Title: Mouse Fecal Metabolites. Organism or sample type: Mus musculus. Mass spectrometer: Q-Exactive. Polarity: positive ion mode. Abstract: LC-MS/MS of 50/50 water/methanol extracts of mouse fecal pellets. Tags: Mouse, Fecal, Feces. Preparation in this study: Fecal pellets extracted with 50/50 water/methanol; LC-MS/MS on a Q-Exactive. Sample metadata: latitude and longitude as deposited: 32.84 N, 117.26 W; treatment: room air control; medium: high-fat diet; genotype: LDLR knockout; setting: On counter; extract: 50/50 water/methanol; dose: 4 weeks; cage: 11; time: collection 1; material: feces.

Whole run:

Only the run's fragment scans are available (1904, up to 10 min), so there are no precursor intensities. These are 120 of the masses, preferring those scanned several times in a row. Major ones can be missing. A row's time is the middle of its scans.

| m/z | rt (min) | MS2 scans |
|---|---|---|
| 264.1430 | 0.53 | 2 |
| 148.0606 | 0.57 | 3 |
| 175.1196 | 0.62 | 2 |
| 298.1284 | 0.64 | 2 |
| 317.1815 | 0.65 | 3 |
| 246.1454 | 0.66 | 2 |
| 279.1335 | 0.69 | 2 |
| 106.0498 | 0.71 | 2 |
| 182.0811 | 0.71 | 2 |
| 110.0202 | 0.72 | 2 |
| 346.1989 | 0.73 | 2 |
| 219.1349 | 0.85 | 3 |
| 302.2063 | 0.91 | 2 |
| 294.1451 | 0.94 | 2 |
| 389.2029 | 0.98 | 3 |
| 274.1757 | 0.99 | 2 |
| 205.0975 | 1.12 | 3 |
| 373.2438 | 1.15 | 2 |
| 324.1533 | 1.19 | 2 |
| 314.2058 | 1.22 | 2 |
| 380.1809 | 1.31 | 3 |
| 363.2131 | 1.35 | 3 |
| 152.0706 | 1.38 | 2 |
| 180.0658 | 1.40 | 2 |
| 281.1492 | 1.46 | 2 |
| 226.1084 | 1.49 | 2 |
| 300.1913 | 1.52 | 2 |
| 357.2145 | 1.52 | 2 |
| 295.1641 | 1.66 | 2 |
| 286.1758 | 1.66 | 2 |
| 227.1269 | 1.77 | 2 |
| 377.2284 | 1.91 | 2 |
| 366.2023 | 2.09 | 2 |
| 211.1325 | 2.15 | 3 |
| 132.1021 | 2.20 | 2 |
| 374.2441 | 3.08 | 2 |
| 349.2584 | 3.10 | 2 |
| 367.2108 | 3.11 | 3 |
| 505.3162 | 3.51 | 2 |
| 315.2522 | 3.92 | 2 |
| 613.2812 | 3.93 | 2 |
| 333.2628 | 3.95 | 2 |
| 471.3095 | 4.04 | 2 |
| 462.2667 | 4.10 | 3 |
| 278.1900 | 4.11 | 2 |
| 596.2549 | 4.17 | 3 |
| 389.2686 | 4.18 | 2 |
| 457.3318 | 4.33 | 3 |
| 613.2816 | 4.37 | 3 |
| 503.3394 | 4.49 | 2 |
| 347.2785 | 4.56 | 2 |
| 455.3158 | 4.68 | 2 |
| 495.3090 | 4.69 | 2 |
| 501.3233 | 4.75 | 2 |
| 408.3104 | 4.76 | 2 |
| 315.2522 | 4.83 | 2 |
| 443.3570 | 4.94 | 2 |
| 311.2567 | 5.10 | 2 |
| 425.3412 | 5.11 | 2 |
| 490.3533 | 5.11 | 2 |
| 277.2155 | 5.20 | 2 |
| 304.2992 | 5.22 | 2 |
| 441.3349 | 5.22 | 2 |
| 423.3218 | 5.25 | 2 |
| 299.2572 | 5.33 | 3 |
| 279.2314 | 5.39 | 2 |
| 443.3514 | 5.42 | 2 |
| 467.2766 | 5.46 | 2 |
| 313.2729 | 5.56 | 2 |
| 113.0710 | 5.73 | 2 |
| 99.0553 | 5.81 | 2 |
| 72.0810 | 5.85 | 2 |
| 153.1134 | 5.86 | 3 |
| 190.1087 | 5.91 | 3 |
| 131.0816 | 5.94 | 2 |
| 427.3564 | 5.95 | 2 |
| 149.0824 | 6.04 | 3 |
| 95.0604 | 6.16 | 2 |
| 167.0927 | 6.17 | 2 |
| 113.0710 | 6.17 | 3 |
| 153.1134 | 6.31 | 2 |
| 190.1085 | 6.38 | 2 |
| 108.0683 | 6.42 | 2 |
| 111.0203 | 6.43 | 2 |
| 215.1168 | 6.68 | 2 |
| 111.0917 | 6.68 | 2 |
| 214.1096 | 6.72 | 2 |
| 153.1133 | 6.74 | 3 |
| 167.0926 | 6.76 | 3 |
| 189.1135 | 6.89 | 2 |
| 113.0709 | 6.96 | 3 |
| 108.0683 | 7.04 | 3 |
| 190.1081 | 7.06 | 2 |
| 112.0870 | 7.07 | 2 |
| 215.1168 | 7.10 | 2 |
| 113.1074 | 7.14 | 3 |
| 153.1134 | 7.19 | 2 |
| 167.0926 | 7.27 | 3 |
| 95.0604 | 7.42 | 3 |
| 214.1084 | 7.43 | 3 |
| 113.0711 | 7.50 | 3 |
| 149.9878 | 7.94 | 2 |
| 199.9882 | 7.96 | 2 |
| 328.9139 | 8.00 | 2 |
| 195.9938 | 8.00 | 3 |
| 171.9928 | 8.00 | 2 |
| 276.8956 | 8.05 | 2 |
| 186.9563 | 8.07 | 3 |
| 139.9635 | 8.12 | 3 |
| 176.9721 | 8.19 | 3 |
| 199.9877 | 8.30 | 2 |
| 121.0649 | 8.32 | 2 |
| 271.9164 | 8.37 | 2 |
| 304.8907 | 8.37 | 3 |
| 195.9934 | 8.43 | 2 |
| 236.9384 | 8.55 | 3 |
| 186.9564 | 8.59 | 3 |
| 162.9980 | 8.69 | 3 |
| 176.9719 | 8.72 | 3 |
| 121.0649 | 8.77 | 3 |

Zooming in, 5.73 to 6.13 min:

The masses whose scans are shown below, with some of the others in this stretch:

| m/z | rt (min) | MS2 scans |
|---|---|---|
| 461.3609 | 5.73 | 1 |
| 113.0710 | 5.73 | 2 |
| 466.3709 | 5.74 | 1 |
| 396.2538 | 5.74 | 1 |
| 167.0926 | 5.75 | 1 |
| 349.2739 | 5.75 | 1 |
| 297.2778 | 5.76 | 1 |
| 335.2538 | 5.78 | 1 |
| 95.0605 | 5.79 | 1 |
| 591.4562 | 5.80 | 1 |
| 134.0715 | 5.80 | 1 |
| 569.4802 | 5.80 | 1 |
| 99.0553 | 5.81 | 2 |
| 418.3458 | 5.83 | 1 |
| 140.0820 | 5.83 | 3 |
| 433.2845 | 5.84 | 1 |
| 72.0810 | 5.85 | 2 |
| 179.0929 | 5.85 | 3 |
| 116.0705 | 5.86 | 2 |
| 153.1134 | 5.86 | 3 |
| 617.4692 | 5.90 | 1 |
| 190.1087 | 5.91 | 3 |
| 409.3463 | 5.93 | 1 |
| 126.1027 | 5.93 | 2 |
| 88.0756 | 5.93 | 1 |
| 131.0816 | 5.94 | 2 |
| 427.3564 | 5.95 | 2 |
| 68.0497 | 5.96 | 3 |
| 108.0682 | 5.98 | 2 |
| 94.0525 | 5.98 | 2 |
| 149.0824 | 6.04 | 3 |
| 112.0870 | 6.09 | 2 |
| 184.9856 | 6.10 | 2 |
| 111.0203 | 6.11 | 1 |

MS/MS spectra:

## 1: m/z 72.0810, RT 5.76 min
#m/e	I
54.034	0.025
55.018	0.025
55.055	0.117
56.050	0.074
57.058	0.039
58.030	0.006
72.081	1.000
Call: Ion C4H10N+, likely [M+H]+ of C4H9N; structure open.
Structure candidates for C4H9N [M+H]+, most likely first: 26% Pyrrolidine, C1CCNC1; 8% 3-Buten-1-amine, C=CCCN; 3% cyclopropyl(methanidyl)azanium, [CH2-][NH2+]C1CC1; 63% none of these
Peak formulas, by exact mass: 72.081 C4H10N+ precursor; 56.050 C3H6N+ loss of CH4; 55.055 C4H7+ loss of NH3

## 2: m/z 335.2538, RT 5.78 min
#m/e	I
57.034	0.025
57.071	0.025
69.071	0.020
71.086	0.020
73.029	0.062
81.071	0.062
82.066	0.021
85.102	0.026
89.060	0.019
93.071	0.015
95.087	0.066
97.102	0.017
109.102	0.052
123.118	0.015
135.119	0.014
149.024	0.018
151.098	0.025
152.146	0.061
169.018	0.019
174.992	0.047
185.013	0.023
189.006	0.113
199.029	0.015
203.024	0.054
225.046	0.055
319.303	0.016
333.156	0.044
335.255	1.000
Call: The ion is C19H36NaO3+. This ion alone may not settle the call.

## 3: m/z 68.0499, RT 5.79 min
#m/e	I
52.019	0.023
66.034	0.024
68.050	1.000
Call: Ion C4H6N+, likely [M+H]+ of C4H5N; structure open.

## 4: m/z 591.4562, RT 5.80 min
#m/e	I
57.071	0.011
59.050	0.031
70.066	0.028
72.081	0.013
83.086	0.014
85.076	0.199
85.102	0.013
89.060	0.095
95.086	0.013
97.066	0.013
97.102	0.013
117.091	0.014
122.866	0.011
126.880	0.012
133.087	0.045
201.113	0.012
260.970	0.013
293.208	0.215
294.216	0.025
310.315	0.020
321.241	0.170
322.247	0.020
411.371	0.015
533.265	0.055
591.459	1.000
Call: Ranked ion formulas (unconfirmed): C31H63N2O8+ 0.10. Fragments with one fitting formula: 97.102 C7H13+, 95.086 C7H11+, 89.060 C4H9O2+, 85.102 C6H13+, 85.076 C4H9N2+, 83.086 C6H11+, 72.081 C4H10N+, 70.066 C4H8N+, 59.050 C3H7O+, 57.071 C4H9+. Often a marker: 89.060 (polyethylene glycol unit); isomers are possible.

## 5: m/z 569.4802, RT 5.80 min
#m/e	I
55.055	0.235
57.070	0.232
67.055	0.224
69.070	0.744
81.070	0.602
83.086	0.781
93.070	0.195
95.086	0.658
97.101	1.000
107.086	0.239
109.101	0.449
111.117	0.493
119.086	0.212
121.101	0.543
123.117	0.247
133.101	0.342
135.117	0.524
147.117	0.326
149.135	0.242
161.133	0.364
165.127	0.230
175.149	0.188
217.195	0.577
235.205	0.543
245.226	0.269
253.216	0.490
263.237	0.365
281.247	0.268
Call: Ion C34H65O6+, likely [M+H]+ of C34H64O6; structure open.
Peak formulas, by exact mass: 281.247 C18H33O2+; 263.237 C18H31O+; 253.216 C16H29O2+; 245.226 C18H29+; 235.205 C16H27O+; 217.195 C16H25+; 175.149 C13H19+; 165.127 C11H17O+; 161.133 C12H17+; 147.117 C11H15+; 135.117 C10H15+; 133.101 C10H13+; 123.117 C9H15+; 121.101 C9H13+; 119.086 C9H11+; 111.117 C8H15+; 109.101 C8H13+; 107.086 C8H11+; 97.101 C7H13+; 95.086 C7H11+; 93.070 C7H9+; 83.086 C6H11+; 81.070 C6H9+; 69.070 C5H9+; 67.055 C5H7+; 57.070 C4H9+; 55.055 C4H7+

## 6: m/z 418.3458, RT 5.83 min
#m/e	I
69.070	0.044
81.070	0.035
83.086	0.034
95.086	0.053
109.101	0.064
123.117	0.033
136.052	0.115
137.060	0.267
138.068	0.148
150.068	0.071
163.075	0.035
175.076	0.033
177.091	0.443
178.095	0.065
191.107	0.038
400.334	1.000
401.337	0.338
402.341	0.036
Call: Ranked ion formulas (unconfirmed): C25H44N3O2+ 0.27. Losses from the precursor: H2O to 400.334.

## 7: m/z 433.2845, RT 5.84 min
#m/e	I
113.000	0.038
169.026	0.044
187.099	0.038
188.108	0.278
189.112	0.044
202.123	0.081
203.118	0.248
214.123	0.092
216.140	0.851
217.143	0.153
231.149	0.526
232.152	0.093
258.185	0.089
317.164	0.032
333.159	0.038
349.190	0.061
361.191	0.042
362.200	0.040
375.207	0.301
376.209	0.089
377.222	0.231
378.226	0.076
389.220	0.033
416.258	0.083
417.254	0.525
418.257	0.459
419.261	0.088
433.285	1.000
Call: [M+H]+ of C28H36N2O2, probably CCOc1ccc2c(c1)C(C)=CC(C)(C)N2c1cc(OCC)cc2c1NC(C)(C)C=C2C.
Structure candidates for C28H36N2O2 [M+H]+, most likely first: 72% CCOc1ccc2c(c1)C(C)=CC(C)(C)N2c1cc(OCC)cc2c1NC(C)(C)C=C2C; 28% none of these
Peak formulas, by exact mass: 433.285 C28H37N2O2+ precursor; 417.254 C27H33N2O2+ loss of CH4; 416.258 C28H34NO2+ loss of NH3; 377.222 C24H29N2O2+ loss of C4H8; 375.207 C24H27N2O2+ loss of C4H10; 361.191 C23H25N2O2+ loss of C5H12; 349.190 C22H25N2O2+ loss of C6H12; 333.159 C21H21N2O2+; 258.185 C17H24NO+; 231.149 C14H19N2O+; 216.140 C14H18NO+; 214.123 C14H16NO+; 203.118 C12H15N2O+; 202.123 C13H16NO+; 188.108 C12H14NO+

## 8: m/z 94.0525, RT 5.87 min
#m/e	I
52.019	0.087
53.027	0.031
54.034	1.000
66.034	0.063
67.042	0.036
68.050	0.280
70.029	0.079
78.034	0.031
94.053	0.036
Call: Fragments with one fitting formula: 66.034 C4H4N+, 54.034 C3H4N+, 52.019 C3H2N+.

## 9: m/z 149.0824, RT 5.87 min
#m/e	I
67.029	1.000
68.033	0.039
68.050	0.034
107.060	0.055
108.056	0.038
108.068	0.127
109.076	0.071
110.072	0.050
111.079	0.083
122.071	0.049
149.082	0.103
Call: Ion C7H9N4+, likely [M+H]+ of C7H8N4; structure open.
Structure candidates for C7H8N4 [M+H]+, most likely first: 22% (2,6-dimethylpyrimidin-4-yl)cyanamide, Cc1cc(NC#N)nc(C)n1; 14% (4,6-Dimethylpyrimidin-2-yl)cyanamide, Cc1cc(C)nc(NC#N)n1; 10% 5,7-dimethyl-[1,2,4]triazolo[1,5-a]pyrimidine, Cc1cc(C)n2ncnc2n1; 54% none of these
Peak formulas, by exact mass: 149.082 C7H9N4+ precursor; 122.071 C6H8N3+ loss of HCN; 110.072 C5H8N3+ loss of C2HN; 109.076 C6H9N2+ loss of CN2; 107.060 C6H7N2+ loss of CH2N2; 67.029 C3H3N2+ loss of C4H6N2

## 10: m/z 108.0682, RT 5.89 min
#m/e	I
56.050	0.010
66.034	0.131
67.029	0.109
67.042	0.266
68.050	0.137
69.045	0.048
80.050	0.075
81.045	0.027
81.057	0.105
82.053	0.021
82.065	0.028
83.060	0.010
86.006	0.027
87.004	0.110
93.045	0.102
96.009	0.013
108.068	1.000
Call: Losses from the precursor: HCN to 81.057. Fragments with one fitting formula: 69.045 C3H5N2+, 68.050 C4H6N+, 67.029 C3H3N2+, 66.034 C4H4N+.

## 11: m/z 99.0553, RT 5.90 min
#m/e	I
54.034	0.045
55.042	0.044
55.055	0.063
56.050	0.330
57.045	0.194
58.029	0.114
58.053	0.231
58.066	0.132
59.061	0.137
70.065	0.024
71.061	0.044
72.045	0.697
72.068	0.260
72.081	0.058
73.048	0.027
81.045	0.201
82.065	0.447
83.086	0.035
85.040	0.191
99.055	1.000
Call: Ion C4H7N2O+, likely [M+H]+ of C4H6N2O; structure open.
Peak formulas, by exact mass: 99.055 C4H7N2O+ precursor; 85.040 C3H5N2O+ loss of CH2; 81.045 C4H5N2+ loss of H2O; 72.045 C3H6NO+ loss of HCN; 71.061 C3H7N2+ loss of CO; 58.029 C2H4NO+ loss of C2H3N; 57.045 C2H5N2+ loss of C2H2O; 56.050 C3H6N+ loss of HNCO; 54.034 C3H4N+ loss of CH3NO

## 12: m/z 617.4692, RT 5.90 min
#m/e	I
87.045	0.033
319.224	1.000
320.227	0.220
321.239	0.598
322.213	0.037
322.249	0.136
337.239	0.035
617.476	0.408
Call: Ion C36H66NaO6+, likely [M+Na]+ of C36H66O6; structure open.

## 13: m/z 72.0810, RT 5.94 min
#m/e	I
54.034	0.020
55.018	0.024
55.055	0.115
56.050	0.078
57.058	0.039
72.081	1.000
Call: Ion C4H10N+, likely [M+H]+ of C4H9N; structure open.
Structure candidates for C4H9N [M+H]+, most likely first: 26% Pyrrolidine, C1CCNC1; 8% 3-Buten-1-amine, C=CCCN; 3% cyclopropyl(methanidyl)azanium, [CH2-][NH2+]C1CC1; 63% none of these
Peak formulas, by exact mass: 72.081 C4H10N+ precursor; 56.050 C3H6N+ loss of CH4; 55.055 C4H7+ loss of NH3

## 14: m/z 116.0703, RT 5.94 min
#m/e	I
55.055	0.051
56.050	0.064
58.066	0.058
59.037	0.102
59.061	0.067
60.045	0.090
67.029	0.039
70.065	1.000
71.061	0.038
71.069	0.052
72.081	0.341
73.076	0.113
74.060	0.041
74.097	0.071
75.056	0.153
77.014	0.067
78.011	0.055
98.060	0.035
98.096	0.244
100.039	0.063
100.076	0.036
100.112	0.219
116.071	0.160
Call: [M+H]+ of C5H9NO2, probably Proline, O=C(O)C1CCCN1.
Structure candidates for C5H9NO2 [M+H]+, most likely first: 71% Proline, O=C(O)C1CCCN1; 5% 2-(prop-1-enylamino)acetic acid, CC=CNCC(=O)O; 24% none of these
Peak formulas, by exact mass: 116.071 C5H10NO2+ precursor; 100.039 C4H6NO2+ loss of CH4; 74.060 C3H8NO+ loss of C2H2O; 72.081 C4H10N+ loss of CO2; 70.065 C4H8N+ pyrrolinium (proline/pyrrolidine immonium); 60.045 C2H6NO+ loss of C3H4O; 58.066 C3H8N+ loss of C2H2O2; 56.050 C3H6N+ loss of C2H4O2; 55.055 C4H7+ loss of CH3NO2

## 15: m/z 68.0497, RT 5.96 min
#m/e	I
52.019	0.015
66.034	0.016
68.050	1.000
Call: Ion C4H6N+, likely [M+H]+ of C4H5N; structure open.

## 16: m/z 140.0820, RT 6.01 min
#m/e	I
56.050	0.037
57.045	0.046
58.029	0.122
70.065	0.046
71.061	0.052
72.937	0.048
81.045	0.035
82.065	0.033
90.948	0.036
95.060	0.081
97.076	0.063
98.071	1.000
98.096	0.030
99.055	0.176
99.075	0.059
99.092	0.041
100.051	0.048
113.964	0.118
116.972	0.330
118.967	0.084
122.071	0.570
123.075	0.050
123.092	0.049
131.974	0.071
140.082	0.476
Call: Ion C6H10N3O+, likely [M+H]+ of C6H9N3O; structure open.
Peak formulas, by exact mass: 140.082 C6H10N3O+ precursor; 122.071 C6H8N3+ loss of H2O; 100.051 C3H6N3O+ loss of C3H4; 99.055 C4H7N2O+ loss of C2H3N; 98.071 C4H8N3+ loss of C2H2O; 97.076 C5H9N2+ loss of HNCO; 95.060 C5H7N2+ loss of CH3NO; 71.061 C3H7N2+ loss of C3H3NO; 70.065 C4H8N+ loss of C2H2N2O; 58.029 C2H4NO+ loss of C4H6N2; 57.045 C2H5N2+ loss of C4H5NO

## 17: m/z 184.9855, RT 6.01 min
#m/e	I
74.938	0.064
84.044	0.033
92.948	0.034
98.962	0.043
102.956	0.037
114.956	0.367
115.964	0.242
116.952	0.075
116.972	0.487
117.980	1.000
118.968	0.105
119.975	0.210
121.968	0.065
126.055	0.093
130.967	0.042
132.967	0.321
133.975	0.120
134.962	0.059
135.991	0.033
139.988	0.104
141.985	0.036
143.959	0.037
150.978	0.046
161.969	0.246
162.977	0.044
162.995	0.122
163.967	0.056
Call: Reads as inorganic or metal-containing ion.

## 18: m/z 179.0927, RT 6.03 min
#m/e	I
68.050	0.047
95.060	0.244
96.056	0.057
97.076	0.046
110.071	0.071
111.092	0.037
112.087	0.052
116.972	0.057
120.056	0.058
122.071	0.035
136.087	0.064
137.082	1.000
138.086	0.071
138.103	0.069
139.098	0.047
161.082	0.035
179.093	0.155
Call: Ion C8H11N4O+, likely [M+H]+ of C8H10N4O; structure open.
Peak formulas, by exact mass: 179.093 C8H11N4O+ precursor; 137.082 C6H9N4+ loss of C2H2O; 136.087 C7H10N3+ loss of HNCO; 120.056 C6H6N3+ loss of C2H5NO; 112.087 C5H10N3+ loss of C3HNO; 110.071 C5H8N3+ loss of C3H3NO; 97.076 C5H9N2+ loss of C3H2N2O; 96.056 C4H6N3+ loss of C4H5NO; 95.060 C5H7N2+ loss of C3H4N2O; 68.050 C4H6N+

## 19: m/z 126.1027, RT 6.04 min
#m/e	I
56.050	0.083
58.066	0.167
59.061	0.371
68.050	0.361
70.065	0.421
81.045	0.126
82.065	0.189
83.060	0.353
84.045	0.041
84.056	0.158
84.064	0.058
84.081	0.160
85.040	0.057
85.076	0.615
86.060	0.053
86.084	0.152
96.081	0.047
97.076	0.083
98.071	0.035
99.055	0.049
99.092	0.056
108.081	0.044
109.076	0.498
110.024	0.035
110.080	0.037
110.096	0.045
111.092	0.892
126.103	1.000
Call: The ion is C6H12N3+.
Peak formulas, by exact mass: 126.103 C6H12N3+ precursor; 109.076 C6H9N2+ loss of NH3; 99.092 C5H11N2+ loss of HCN; 97.076 C5H9N2+ loss of CH3N; 85.076 C4H9N2+ loss of C2H3N; 84.081 C5H10N+ loss of CH2N2; 84.056 C3H6N3+ loss of C3H6; 83.060 C4H7N2+ loss of C2H5N; 82.065 C5H8N+ loss of CH4N2; 81.045 C4H5N2+ loss of C2H7N; 70.065 C4H8N+ loss of C2H4N2; 68.050 C4H6N+ loss of C2H6N2; 59.061 C2H7N2+ loss of C4H5N; 58.066 C3H8N+ loss of C3H4N2; 56.050 C3H6N+ loss of C3H6N2

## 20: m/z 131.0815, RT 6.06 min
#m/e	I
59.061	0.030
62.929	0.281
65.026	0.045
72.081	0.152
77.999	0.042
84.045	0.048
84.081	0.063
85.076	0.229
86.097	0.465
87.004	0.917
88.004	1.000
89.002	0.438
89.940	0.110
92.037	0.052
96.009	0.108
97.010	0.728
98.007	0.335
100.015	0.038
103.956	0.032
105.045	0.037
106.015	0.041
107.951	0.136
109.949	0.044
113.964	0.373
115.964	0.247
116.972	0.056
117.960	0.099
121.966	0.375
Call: The ion is C5H11N2O2+. This scan alone may not settle the call. Some main peaks are unassigned, so the spectrum may be mixed.

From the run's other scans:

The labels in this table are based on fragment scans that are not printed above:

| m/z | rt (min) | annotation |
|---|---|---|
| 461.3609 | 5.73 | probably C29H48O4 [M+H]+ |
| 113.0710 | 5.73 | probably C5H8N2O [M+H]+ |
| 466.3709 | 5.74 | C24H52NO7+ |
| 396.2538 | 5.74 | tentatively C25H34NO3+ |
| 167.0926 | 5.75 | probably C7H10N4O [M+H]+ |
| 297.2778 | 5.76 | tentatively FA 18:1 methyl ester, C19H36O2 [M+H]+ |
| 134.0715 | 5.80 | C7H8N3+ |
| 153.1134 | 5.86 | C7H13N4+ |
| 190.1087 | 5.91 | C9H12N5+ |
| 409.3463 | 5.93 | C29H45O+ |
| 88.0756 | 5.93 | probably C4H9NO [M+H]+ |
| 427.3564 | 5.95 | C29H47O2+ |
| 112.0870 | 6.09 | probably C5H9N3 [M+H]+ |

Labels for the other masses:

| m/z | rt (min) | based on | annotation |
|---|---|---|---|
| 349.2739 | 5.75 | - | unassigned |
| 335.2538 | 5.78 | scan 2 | probably C19H36NaO3+ |
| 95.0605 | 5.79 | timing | probably [M+H-H2O]+ of the molecule that gives 113.0710 (C5H8N2O) |
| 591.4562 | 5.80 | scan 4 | unassigned |
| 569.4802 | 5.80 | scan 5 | probably C34H64O6 [M+H]+ |
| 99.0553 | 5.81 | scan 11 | probably C4H6N2O [M+H]+ |
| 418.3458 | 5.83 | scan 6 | unassigned |
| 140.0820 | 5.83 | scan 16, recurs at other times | probably C6H9N3O [M+H]+ (perhaps background, or a peak's tail) |
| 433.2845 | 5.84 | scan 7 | likely CCOc1ccc2c(c1)C(C)=CC(C)(C)N2c1cc(OCC)cc2c1NC(C)(C)C=C2C, C28H36N2O2 [M+H]+, usually a lab contaminant |
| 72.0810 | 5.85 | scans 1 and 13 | probably C4H9N [M+H]+ |
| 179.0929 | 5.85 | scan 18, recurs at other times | probably C8H10N4O [M+H]+ (perhaps background, or a peak's tail) |
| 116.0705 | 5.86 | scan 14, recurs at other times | likely Proline, C5H9NO2 [M+H]+ (perhaps background, or a peak's tail) |
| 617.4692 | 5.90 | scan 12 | probably C36H66O6 [M+Na]+ |
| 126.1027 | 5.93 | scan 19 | C6H12N3+ |
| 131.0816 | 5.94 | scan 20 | probably C5H11N2O2+ (the spectrum may be mixed) |
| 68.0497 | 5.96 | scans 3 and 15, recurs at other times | probably C4H5N [M+H]+ (perhaps background, or a peak's tail) |
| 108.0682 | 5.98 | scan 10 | unassigned |
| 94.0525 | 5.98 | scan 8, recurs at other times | unassigned (perhaps background, or a peak's tail) |
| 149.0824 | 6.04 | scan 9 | probably C7H8N4 [M+H]+ |
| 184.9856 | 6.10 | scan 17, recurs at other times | probably an inorganic or metal-containing ion (perhaps background, or a peak's tail) |
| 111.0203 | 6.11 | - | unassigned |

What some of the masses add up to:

- At 5.73 min, 2 masses probably come from one molecule, C5H8N2O: 113.0710 [M+H]+ and 95.0605 [M+H-H2O]+.